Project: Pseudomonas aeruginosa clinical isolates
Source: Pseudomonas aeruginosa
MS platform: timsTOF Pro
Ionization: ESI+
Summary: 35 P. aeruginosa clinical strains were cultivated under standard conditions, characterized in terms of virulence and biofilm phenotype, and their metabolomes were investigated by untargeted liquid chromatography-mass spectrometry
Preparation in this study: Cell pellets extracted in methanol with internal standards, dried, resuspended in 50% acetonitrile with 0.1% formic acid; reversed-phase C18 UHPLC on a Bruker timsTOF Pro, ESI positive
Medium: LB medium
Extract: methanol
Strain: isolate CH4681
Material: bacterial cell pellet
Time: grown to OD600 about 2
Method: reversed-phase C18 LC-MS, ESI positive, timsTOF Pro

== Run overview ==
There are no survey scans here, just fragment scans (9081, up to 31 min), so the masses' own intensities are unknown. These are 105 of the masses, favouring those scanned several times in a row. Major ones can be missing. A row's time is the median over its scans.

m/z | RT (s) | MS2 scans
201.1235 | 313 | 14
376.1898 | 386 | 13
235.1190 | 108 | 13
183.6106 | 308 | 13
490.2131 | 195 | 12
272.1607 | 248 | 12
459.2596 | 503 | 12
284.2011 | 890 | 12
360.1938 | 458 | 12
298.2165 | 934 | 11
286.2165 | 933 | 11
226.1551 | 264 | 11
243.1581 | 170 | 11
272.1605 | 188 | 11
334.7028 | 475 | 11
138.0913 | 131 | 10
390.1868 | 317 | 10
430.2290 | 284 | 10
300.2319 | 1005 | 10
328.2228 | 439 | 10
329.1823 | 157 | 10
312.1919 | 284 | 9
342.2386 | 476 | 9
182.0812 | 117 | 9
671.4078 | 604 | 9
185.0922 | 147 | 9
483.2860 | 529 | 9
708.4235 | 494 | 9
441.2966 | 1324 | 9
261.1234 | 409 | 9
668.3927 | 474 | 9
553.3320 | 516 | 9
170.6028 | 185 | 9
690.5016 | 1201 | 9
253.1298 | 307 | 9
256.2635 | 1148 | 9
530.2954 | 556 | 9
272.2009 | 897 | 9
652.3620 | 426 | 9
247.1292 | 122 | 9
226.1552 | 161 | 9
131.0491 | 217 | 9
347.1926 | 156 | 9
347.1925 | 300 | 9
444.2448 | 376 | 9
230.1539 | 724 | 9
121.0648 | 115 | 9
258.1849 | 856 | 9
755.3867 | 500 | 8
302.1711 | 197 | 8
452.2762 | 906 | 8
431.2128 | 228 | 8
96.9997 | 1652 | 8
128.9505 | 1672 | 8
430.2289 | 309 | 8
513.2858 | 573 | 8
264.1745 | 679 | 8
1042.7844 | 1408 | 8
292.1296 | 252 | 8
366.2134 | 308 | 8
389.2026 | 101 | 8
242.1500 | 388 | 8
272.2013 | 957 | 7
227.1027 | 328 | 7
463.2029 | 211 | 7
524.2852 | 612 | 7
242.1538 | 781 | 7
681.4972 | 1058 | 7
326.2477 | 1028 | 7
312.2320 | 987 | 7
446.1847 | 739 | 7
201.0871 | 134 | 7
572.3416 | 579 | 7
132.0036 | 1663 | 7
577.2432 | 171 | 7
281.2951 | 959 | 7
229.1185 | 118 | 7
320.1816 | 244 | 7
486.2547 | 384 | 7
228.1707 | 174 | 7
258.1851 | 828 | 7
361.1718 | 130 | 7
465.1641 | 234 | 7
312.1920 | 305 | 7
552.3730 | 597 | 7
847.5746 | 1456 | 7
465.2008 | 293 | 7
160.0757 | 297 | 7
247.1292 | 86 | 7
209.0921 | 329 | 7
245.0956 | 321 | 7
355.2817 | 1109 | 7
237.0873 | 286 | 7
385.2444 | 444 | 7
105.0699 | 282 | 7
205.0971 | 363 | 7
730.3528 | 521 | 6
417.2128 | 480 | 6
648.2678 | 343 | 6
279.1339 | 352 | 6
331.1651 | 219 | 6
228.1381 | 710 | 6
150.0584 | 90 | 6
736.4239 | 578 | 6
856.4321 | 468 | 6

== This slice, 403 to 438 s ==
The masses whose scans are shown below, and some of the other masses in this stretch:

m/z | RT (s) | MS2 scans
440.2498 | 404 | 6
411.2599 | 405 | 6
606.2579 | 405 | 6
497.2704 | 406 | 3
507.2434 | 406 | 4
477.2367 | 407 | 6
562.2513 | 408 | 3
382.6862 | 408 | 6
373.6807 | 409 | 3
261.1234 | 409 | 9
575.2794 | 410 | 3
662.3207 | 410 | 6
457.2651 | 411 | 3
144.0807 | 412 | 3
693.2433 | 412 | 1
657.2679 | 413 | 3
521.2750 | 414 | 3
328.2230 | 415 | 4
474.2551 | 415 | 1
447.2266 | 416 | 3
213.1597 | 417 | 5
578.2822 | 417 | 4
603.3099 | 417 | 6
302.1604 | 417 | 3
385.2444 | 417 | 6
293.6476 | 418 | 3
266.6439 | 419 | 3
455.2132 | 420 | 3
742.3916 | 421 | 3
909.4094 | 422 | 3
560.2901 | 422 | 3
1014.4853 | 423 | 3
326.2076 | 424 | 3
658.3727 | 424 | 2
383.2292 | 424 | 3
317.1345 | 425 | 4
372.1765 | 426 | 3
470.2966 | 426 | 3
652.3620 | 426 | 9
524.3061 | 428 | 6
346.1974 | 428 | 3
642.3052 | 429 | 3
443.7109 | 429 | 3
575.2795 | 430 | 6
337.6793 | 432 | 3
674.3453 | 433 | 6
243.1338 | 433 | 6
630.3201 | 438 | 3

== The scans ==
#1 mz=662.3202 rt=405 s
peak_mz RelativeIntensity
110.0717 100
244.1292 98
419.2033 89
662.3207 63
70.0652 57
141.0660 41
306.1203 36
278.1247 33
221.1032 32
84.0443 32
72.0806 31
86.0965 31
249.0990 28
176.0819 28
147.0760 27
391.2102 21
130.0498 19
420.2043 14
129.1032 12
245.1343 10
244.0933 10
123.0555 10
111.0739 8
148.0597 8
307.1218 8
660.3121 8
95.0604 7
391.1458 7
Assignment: Low-mass fragments fit 147.0760 C5H11N2O3+, 141.0660 C6H9N2O2+, 130.0498 C5H8NO3+, 123.0555 C6H7N2O+, 110.0717 C5H8N3+, 95.0604 C5H7N2+, 86.0965 C5H12N+, 84.0443 C4H6NO+, 72.0806 C4H10N+, 70.0652 C4H8N+. Commonly read as 110.0717 (histidine immonium), 86.0965 (leucine or isoleucine immonium), 84.0443 (glutamate or glutamine fragment), though other structures fit.

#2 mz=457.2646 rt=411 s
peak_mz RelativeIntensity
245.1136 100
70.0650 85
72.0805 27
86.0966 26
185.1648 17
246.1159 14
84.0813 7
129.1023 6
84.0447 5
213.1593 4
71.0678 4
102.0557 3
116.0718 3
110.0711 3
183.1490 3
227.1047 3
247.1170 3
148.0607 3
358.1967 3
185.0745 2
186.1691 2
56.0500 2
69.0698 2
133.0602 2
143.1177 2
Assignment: The ion is C21H37N4O7+. (p = 0.99).
Fragment ions:
70.0650 = C4H8N+
72.0805 = C4H10N+
84.0447 = C4H6NO+
84.0813 = C5H10N+
86.0966 = C5H12N+
129.1023 = C6H13N2O+
185.1648 = C10H21N2O+
213.1593 = C11H21N2O2+
245.1136 = C10H17N2O5+

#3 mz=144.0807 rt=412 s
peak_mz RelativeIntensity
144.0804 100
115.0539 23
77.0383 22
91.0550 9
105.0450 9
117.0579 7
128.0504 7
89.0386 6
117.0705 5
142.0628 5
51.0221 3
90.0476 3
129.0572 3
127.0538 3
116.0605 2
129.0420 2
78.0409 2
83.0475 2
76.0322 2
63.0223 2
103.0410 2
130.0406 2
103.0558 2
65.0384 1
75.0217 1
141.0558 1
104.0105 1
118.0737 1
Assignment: The ion is C10H10N+. (p = 1.00).
Fragment ions:
51.0221 = C4H3+ (loss of C6H7N)
63.0223 = C5H3+ (loss of C5H7N)
65.0384 = C5H5+ (loss of C5H5N)
77.0383 = C6H5+ (loss of C4H5N)
89.0386 = C7H5+ (loss of C3H5N)
91.0550 = C7H7+ (loss of C3H3N)
115.0539 = C9H7+ (loss of CH3N)
117.0705 = C9H9+ (loss of HCN)
127.0538 = C10H7+ (loss of NH3)
128.0504 = C9H6N+ (loss of CH4)
129.0572 = C9H7N+•
144.0804 = C10H10N+ precursor

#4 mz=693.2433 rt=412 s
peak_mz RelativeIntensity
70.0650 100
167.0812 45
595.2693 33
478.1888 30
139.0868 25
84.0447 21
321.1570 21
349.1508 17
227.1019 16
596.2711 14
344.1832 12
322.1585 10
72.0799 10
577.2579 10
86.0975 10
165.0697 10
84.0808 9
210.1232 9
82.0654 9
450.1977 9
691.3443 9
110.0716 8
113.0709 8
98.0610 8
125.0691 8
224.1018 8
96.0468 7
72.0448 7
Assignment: Low-mass fragments fit 167.0812 C8H11N2O2+, 139.0868 C7H11N2O+, 113.0709 C5H9N2O+, 110.0716 C5H8N3+, 84.0808 C5H10N+, 84.0447 C4H6NO+, 82.0654 C5H8N+, 72.0448 C3H6NO+, 70.0650 C4H8N+. Commonly read as 84.0447 (glutamate or glutamine fragment), 70.0650 (proline immonium), though other structures fit.

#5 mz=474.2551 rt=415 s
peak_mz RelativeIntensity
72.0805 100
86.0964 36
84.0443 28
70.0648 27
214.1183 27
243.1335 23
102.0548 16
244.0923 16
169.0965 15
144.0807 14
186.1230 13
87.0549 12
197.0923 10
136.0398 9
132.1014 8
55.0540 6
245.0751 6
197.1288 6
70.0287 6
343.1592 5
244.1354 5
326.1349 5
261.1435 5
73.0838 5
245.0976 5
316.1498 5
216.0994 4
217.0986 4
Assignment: C20H36N5O8+; most likely C20H35N5O8 as [M+H]+. No structure assigned. (p = 0.97).
Fragment ions:
55.0540 = C4H7+
70.0287 = C3H4NO+
70.0648 = C4H8N+
72.0805 = C4H10N+
84.0443 = C4H6NO+
86.0964 = C5H12N+
87.0549 = C3H7N2O+
102.0548 = C4H8NO2+
132.1014 = C6H14NO2+
136.0398 = C7H6NO2+
144.0807 = C10H10N+
169.0965 = C8H13N2O2+
186.1230 = C8H16N3O2+
197.0923 = C9H13N2O3+
197.1288 = C10H17N2O2+
214.1183 = C9H16N3O3+
243.1335 = C11H19N2O4+
244.0923 = C9H14N3O5+
261.1435 = C11H21N2O5+
316.1498 = C13H22N3O6+
326.1349 = C14H20N3O6+

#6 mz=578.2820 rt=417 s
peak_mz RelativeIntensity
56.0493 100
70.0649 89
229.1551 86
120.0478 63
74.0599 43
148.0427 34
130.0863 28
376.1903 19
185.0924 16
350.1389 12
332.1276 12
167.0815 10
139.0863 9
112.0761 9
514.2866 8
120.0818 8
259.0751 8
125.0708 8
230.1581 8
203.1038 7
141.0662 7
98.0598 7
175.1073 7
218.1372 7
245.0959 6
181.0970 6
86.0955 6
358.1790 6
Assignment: Low-mass fragments fit 167.0815 C8H11N2O2+, 141.0662 C6H9N2O2+, 139.0863 C7H11N2O+, 130.0863 C6H12NO2+, 125.0708 C6H9N2O+, 112.0761 C6H10NO+, 98.0598 C5H8NO+, 74.0599 C3H8NO+, 70.0649 C4H8N+, 56.0493 C3H6N+. Commonly read as 70.0649 (proline immonium), though other structures fit.

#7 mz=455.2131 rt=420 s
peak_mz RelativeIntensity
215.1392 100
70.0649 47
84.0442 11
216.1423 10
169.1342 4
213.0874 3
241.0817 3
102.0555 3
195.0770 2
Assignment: The ion is C20H31N4O8+. (p = 0.96).
Fragment ions:
70.0649 = C4H8N+
84.0442 = C4H6NO+
215.1392 = C10H19N2O3+

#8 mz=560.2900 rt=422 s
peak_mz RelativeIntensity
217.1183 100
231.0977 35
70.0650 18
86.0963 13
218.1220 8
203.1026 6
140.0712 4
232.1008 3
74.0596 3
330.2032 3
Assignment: The ion is C24H42N5O10+. (p = 1.00).
Fragment ions:
70.0650 = C4H8N+
86.0963 = C5H12N+
203.1026 = C8H15N2O4+
217.1183 = C9H17N2O4+
231.0977 = C9H15N2O5+

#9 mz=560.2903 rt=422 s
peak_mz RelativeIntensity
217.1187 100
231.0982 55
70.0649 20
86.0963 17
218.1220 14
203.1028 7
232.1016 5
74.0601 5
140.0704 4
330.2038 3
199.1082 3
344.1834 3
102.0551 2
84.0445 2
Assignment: C24H42N5O10+; most likely C24H41N5O10 as [M+H]+. No structure assigned. (p = 0.96).
Candidates for C24H41N5O10 [M+H]+, with the chance of each:
CCC(C)C(NC(=O)C(CCC(=O)O)NC(=O)C(N)C(C)O)C(=O)N1CCCC1C(=O)NC(C(=O)O)C(C)O (in silico) (0.20)
something else (0.80)
Fragment ions:
70.0649 = C4H8N+
74.0601 = C3H8NO+
86.0963 = C5H12N+
203.1028 = C8H15N2O4+
217.1187 = C9H17N2O4+
231.0982 = C9H15N2O5+

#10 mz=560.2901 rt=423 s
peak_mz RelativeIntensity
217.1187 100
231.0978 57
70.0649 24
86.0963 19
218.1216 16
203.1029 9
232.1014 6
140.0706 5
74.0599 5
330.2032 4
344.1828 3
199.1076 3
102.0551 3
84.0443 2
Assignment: C24H42N5O10+; most likely C24H41N5O10 as [M+H]+. No structure assigned. (p = 0.97). Likely class: Polypeptides.
Candidates for C24H41N5O10 [M+H]+, with the chance of each:
CCC(C)C(NC(=O)C(CCC(=O)O)NC(=O)C(N)C(C)O)C(=O)N1CCCC1C(=O)NC(C(=O)O)C(C)O (in silico) (0.20)
something else (0.80)
Fragment ions:
70.0649 = C4H8N+
74.0599 = C3H8NO+
86.0963 = C5H12N+
140.0706 = C7H10NO2+
203.1029 = C8H15N2O4+
217.1187 = C9H17N2O4+
231.0978 = C9H15N2O5+
330.2032 = C15H28N3O5+

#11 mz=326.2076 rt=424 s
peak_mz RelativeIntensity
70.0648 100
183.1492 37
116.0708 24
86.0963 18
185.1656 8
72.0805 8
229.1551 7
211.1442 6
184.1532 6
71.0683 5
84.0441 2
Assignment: C16H28N3O4+; most likely C16H27N3O4 as [M+H]+. No structure assigned. (p = 0.97).
Candidates for C16H27N3O4 [M+H]+, with the chance of each:
Pro-Ile-Pro, CCC(C)C(NC(=O)C1CCCN1)C(=O)N1CCCC1C(=O)O (0.15)
Ile-Pro-Pro, CCC(C)C(N)C(=O)N1CCCC1C(=O)N1CCCC1C(=O)O (0.08)
Pro-Leu-Pro, CC(C)CC(NC(=O)C1CCCN1)C(=O)N1CCCC1C(=O)O (0.07)
something else (0.70)
Fragment ions:
70.0648 = C4H8N+
72.0805 = C4H10N+
86.0963 = C5H12N+
116.0708 = C5H10NO2+
183.1492 = C10H19N2O+
185.1656 = C10H21N2O+
211.1442 = C11H19N2O2+
229.1551 = C11H21N2O3+ (loss of C5H7NO)

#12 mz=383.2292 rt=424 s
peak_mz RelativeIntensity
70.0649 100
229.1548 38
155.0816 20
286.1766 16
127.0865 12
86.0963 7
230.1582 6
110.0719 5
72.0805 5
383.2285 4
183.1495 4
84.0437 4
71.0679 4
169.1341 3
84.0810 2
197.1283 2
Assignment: C18H31N4O5+; most likely C18H30N4O5 as [M+H]+. No structure assigned. (p = 0.98).
Candidates for C18H30N4O5 [M+H]+, with the chance of each:
CCC(C)C(NC(=O)C1CCCN1C(=O)CNC(=O)C1CCCN1)C(=O)O (in silico) (0.13)
CC(C)CC(NC(=O)C1CCCN1C(=O)CNC(=O)C1CCCN1)C(=O)O (in silico) (0.05)
something else (0.82)
Fragment ions:
70.0649 = C4H8N+
72.0805 = C4H10N+
84.0437 = C4H6NO+
86.0963 = C5H12N+
110.0719 = C5H8N3+
127.0865 = C6H11N2O+
155.0816 = C7H11N2O2+
183.1495 = C10H19N2O+
229.1548 = C11H21N2O3+
286.1766 = C13H24N3O4+ (loss of C5H7NO)
383.2285 = C18H31N4O5+ precursor

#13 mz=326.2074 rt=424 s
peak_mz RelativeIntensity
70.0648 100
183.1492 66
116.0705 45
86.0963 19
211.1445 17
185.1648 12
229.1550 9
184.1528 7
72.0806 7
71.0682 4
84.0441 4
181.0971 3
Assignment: C16H28N3O4+; most likely C16H27N3O4 as [M+H]+. No structure assigned. (p = 0.98).
Candidates for C16H27N3O4 [M+H]+, with the chance of each:
Pro-Leu-Pro, CC(C)CC(NC(=O)C1CCCN1)C(=O)N1CCCC1C(=O)O (0.21)
Pro-Ile-Pro, CCC(C)C(NC(=O)C1CCCN1)C(=O)N1CCCC1C(=O)O (0.18)
something else (0.61)
Fragment ions:
70.0648 = C4H8N+
72.0806 = C4H10N+
86.0963 = C5H12N+
116.0705 = C5H10NO2+
183.1492 = C10H19N2O+
185.1648 = C10H21N2O+
211.1445 = C11H19N2O2+
229.1550 = C11H21N2O3+ (loss of C5H7NO)

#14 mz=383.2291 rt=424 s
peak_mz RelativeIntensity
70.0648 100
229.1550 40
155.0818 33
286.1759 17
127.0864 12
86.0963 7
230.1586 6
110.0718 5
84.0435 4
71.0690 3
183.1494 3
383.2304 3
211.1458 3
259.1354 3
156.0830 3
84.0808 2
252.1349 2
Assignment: C18H31N4O5+; most likely C18H30N4O5 as [M+H]+. No structure assigned. (p = 0.98). Likely class: Polypeptides.
Candidates for C18H30N4O5 [M+H]+, with the chance of each:
CCC(C)C(NC(=O)C1CCCN1C(=O)CNC(=O)C1CCCN1)C(=O)O (in silico) (0.13)
CC(C)CC(NC(=O)C1CCCN1C(=O)CNC(=O)C1CCCN1)C(=O)O (in silico) (0.05)
something else (0.82)
Fragment ions:
70.0648 = C4H8N+
84.0435 = C4H6NO+
86.0963 = C5H12N+
110.0718 = C5H8N3+
127.0864 = C6H11N2O+
155.0818 = C7H11N2O2+
229.1550 = C11H21N2O3+
286.1759 = C13H24N3O4+ (loss of C5H7NO)
383.2304 = C18H31N4O5+ precursor

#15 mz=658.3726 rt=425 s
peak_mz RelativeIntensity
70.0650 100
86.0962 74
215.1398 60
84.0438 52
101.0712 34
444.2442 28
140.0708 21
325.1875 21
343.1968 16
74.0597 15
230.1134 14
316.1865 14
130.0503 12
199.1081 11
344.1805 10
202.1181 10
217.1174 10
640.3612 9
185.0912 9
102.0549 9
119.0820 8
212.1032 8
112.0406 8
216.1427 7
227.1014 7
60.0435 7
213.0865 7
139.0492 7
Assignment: Low-mass fragments fit 140.0708 C7H10NO2+, 130.0503 C5H8NO3+, 119.0820 C4H11N2O2+, 102.0549 C4H8NO2+, 101.0712 C4H9N2O+, 86.0962 C5H12N+, 84.0438 C4H6NO+, 74.0597 C3H8NO+, 70.0650 C4H8N+. Commonly read as 86.0962 (leucine or isoleucine immonium), 84.0438 (glutamate or glutamine fragment), 70.0650 (proline immonium), though other structures fit.

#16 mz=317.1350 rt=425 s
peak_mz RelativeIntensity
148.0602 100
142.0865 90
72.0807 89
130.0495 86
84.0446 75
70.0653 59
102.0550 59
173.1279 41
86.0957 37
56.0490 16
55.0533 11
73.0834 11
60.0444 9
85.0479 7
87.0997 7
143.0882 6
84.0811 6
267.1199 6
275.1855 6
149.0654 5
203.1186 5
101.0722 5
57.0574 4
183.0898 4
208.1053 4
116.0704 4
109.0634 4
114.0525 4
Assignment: C13H21N2O7+; most likely C13H20N2O7 as [M+H]+. No structure assigned. (p = 0.95).
Candidates for C13H20N2O7 [M+H]+, with the chance of each:
CC(=O)C(=O)NC(C(=O)NC(CCC(=O)O)C(=O)O)C(C)C (in silico) (0.12)
something else (0.88)
Fragment ions:
55.0533 = C4H7+
56.0490 = C3H6N+
60.0444 = C2H6NO+
70.0653 = C4H8N+
72.0807 = C4H10N+
84.0446 = C4H6NO+
84.0811 = C5H10N+
86.0957 = C5H12N+
102.0550 = C4H8NO2+
130.0495 = C5H8NO3+
142.0865 = C7H12NO2+
148.0602 = C5H10NO4+
173.1279 = C8H17N2O2+
203.1186 = C12H15N2O+

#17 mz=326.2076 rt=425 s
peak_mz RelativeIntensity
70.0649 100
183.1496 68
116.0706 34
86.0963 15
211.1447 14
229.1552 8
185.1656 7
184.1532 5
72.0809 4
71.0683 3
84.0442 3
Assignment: C16H28N3O4+; most likely C16H27N3O4 as [M+H]+. No structure assigned. (p = 0.99).
Candidates for C16H27N3O4 [M+H]+, with the chance of each:
Pro-Leu-Pro, CC(C)CC(NC(=O)C1CCCN1)C(=O)N1CCCC1C(=O)O (0.21)
Pro-Ile-Pro, CCC(C)C(NC(=O)C1CCCN1)C(=O)N1CCCC1C(=O)O (0.18)
something else (0.61)
Fragment ions:
70.0649 = C4H8N+
72.0809 = C4H10N+
86.0963 = C5H12N+
116.0706 = C5H10NO2+
183.1496 = C10H19N2O+
185.1656 = C10H21N2O+
211.1447 = C11H19N2O2+
229.1552 = C11H21N2O3+ (loss of C5H7NO)

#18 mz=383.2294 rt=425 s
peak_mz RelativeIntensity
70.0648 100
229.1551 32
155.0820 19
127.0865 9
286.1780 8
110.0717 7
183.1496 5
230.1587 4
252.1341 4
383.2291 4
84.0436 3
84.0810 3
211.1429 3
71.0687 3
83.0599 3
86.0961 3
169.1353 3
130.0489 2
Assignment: C18H31N4O5+; most likely C18H30N4O5 as [M+H]+. No structure assigned. (p = 0.94).
Candidates for C18H30N4O5 [M+H]+, with the chance of each:
CC(C)CC(NC(=O)C1CCCN1C(=O)C1CCCN1C(=O)CN)C(=O)O (in silico) (0.10)
CCC(C)C(NC(=O)C1CCCN1C(=O)C1CCCN1C(=O)CN)C(=O)O (in silico) (0.06)
something else (0.84)
Fragment ions:
70.0648 = C4H8N+
110.0717 = C5H8N3+
127.0865 = C6H11N2O+
155.0820 = C7H11N2O2+
183.1496 = C10H19N2O+
229.1551 = C11H21N2O3+
383.2291 = C18H31N4O5+ precursor

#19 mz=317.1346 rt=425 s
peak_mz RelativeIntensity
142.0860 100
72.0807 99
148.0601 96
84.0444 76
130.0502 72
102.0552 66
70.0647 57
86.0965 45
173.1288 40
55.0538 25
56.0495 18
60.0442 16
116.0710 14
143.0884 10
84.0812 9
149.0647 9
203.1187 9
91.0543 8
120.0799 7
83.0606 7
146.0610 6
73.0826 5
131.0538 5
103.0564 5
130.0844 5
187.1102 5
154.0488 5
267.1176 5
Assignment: C13H21N2O7+; most likely C13H20N2O7 as [M+H]+. No structure assigned. (p = 0.97). Likely class: Carboxylic acids and derivatives.
Fragment ions:
55.0538 = C4H7+
56.0495 = C3H6N+
60.0442 = C2H6NO+
70.0647 = C4H8N+
72.0807 = C4H10N+
83.0606 = C4H7N2+
84.0444 = C4H6NO+
84.0812 = C5H10N+
86.0965 = C5H12N+
91.0543 = C7H7+
102.0552 = C4H8NO2+
116.0710 = C5H10NO2+
120.0799 = C8H10N+
130.0502 = C5H8NO3+
142.0860 = C7H12NO2+
148.0601 = C5H10NO4+
173.1288 = C8H17N2O2+
203.1187 = C12H15N2O+
267.1176 = C9H19N2O7+ (loss of C4H2)

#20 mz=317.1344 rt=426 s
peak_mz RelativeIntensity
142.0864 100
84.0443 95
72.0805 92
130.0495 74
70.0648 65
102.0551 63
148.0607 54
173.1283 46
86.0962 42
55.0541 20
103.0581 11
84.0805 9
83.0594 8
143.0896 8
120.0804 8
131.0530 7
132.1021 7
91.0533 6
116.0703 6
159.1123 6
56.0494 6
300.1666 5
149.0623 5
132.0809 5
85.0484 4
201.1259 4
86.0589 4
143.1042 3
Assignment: C13H21N2O7+; most likely C13H20N2O7 as [M+H]+. No structure assigned. (p = 0.95). Likely class: Carboxylic acids and derivatives.
Candidates for C13H20N2O7 [M+H]+, with the chance of each:
CC(=O)C(=O)NC(C(=O)NC(CCC(=O)O)C(=O)O)C(C)C (in silico) (0.12)
something else (0.88)
Fragment ions:
55.0541 = C4H7+
56.0494 = C3H6N+
70.0648 = C4H8N+
72.0805 = C4H10N+
83.0594 = C4H7N2+
84.0443 = C4H6NO+
84.0805 = C5H10N+
86.0962 = C5H12N+
91.0533 = C7H7+
102.0551 = C4H8NO2+
116.0703 = C5H10NO2+
120.0804 = C8H10N+
130.0495 = C5H8NO3+
132.0809 = C9H10N+
132.1021 = C6H14NO2+
142.0864 = C7H12NO2+
148.0607 = C5H10NO4+
159.1123 = C7H15N2O2+
173.1283 = C8H17N2O2+

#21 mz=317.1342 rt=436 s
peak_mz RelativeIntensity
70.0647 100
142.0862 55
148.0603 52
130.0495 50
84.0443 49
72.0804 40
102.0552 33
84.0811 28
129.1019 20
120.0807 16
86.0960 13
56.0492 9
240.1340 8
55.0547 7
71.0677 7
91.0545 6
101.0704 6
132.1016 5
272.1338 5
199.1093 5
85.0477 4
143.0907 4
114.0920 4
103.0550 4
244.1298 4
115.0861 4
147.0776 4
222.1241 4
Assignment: C13H21N2O7+; most likely C13H20N2O7 as [M+H]+. No structure assigned. (p = 0.96).
Fragment ions:
55.0547 = C4H7+
56.0492 = C3H6N+
70.0647 = C4H8N+
72.0804 = C4H10N+
84.0443 = C4H6NO+
84.0811 = C5H10N+
86.0960 = C5H12N+
91.0545 = C7H7+
101.0704 = C4H9N2O+
102.0552 = C4H8NO2+
103.0550 = C8H7+
114.0920 = C6H12NO+
115.0861 = C5H11N2O+
120.0807 = C8H10N+
129.1019 = C6H13N2O+
130.0495 = C5H8NO3+
132.1016 = C6H14NO2+
142.0862 = C7H12NO2+
148.0603 = C5H10NO4+

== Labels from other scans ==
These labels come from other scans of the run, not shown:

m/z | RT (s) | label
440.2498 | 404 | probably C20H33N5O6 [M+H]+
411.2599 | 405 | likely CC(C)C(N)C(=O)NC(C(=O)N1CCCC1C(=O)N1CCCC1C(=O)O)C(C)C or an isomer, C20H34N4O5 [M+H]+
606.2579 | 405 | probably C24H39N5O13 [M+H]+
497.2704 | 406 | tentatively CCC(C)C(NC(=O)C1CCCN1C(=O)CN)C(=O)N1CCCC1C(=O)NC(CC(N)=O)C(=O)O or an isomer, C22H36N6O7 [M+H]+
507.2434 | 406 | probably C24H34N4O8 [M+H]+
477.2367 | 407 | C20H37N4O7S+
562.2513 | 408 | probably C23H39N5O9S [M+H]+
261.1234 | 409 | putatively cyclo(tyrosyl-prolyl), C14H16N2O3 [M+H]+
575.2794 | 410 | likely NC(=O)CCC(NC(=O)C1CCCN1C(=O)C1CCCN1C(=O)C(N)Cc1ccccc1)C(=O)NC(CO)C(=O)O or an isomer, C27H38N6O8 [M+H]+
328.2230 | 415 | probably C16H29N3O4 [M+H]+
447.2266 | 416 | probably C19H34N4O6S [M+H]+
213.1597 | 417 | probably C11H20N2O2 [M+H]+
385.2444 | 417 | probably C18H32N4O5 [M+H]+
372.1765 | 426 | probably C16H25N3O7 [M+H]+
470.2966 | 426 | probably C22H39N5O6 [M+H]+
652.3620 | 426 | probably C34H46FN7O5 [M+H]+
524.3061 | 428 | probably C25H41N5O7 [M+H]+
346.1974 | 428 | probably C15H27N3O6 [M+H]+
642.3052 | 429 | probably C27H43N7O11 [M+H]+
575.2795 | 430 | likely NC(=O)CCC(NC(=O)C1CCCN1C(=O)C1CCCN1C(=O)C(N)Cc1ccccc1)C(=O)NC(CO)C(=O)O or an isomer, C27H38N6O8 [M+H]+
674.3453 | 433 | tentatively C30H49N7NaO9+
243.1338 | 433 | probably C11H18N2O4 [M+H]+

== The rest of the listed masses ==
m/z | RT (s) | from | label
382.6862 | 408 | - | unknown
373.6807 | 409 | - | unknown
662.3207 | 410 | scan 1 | unknown
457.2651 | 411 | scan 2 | C21H37N4O7+
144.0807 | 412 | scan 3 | C10H10N+
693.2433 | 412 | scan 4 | unknown
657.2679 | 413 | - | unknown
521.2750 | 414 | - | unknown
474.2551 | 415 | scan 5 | probably C20H35N5O8 [M+H]+
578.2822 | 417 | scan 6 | unknown
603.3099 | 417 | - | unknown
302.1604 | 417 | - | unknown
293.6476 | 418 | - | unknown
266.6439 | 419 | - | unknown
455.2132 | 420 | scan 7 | C20H31N4O8+
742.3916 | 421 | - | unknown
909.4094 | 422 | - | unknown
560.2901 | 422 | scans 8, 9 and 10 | probably C24H41N5O10 [M+H]+
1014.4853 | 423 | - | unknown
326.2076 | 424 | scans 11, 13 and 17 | probably C16H27N3O4 [M+H]+
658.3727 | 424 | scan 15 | unknown
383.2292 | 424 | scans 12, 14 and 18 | probably C18H30N4O5 [M+H]+
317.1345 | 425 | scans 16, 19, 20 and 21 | probably C13H20N2O7 [M+H]+
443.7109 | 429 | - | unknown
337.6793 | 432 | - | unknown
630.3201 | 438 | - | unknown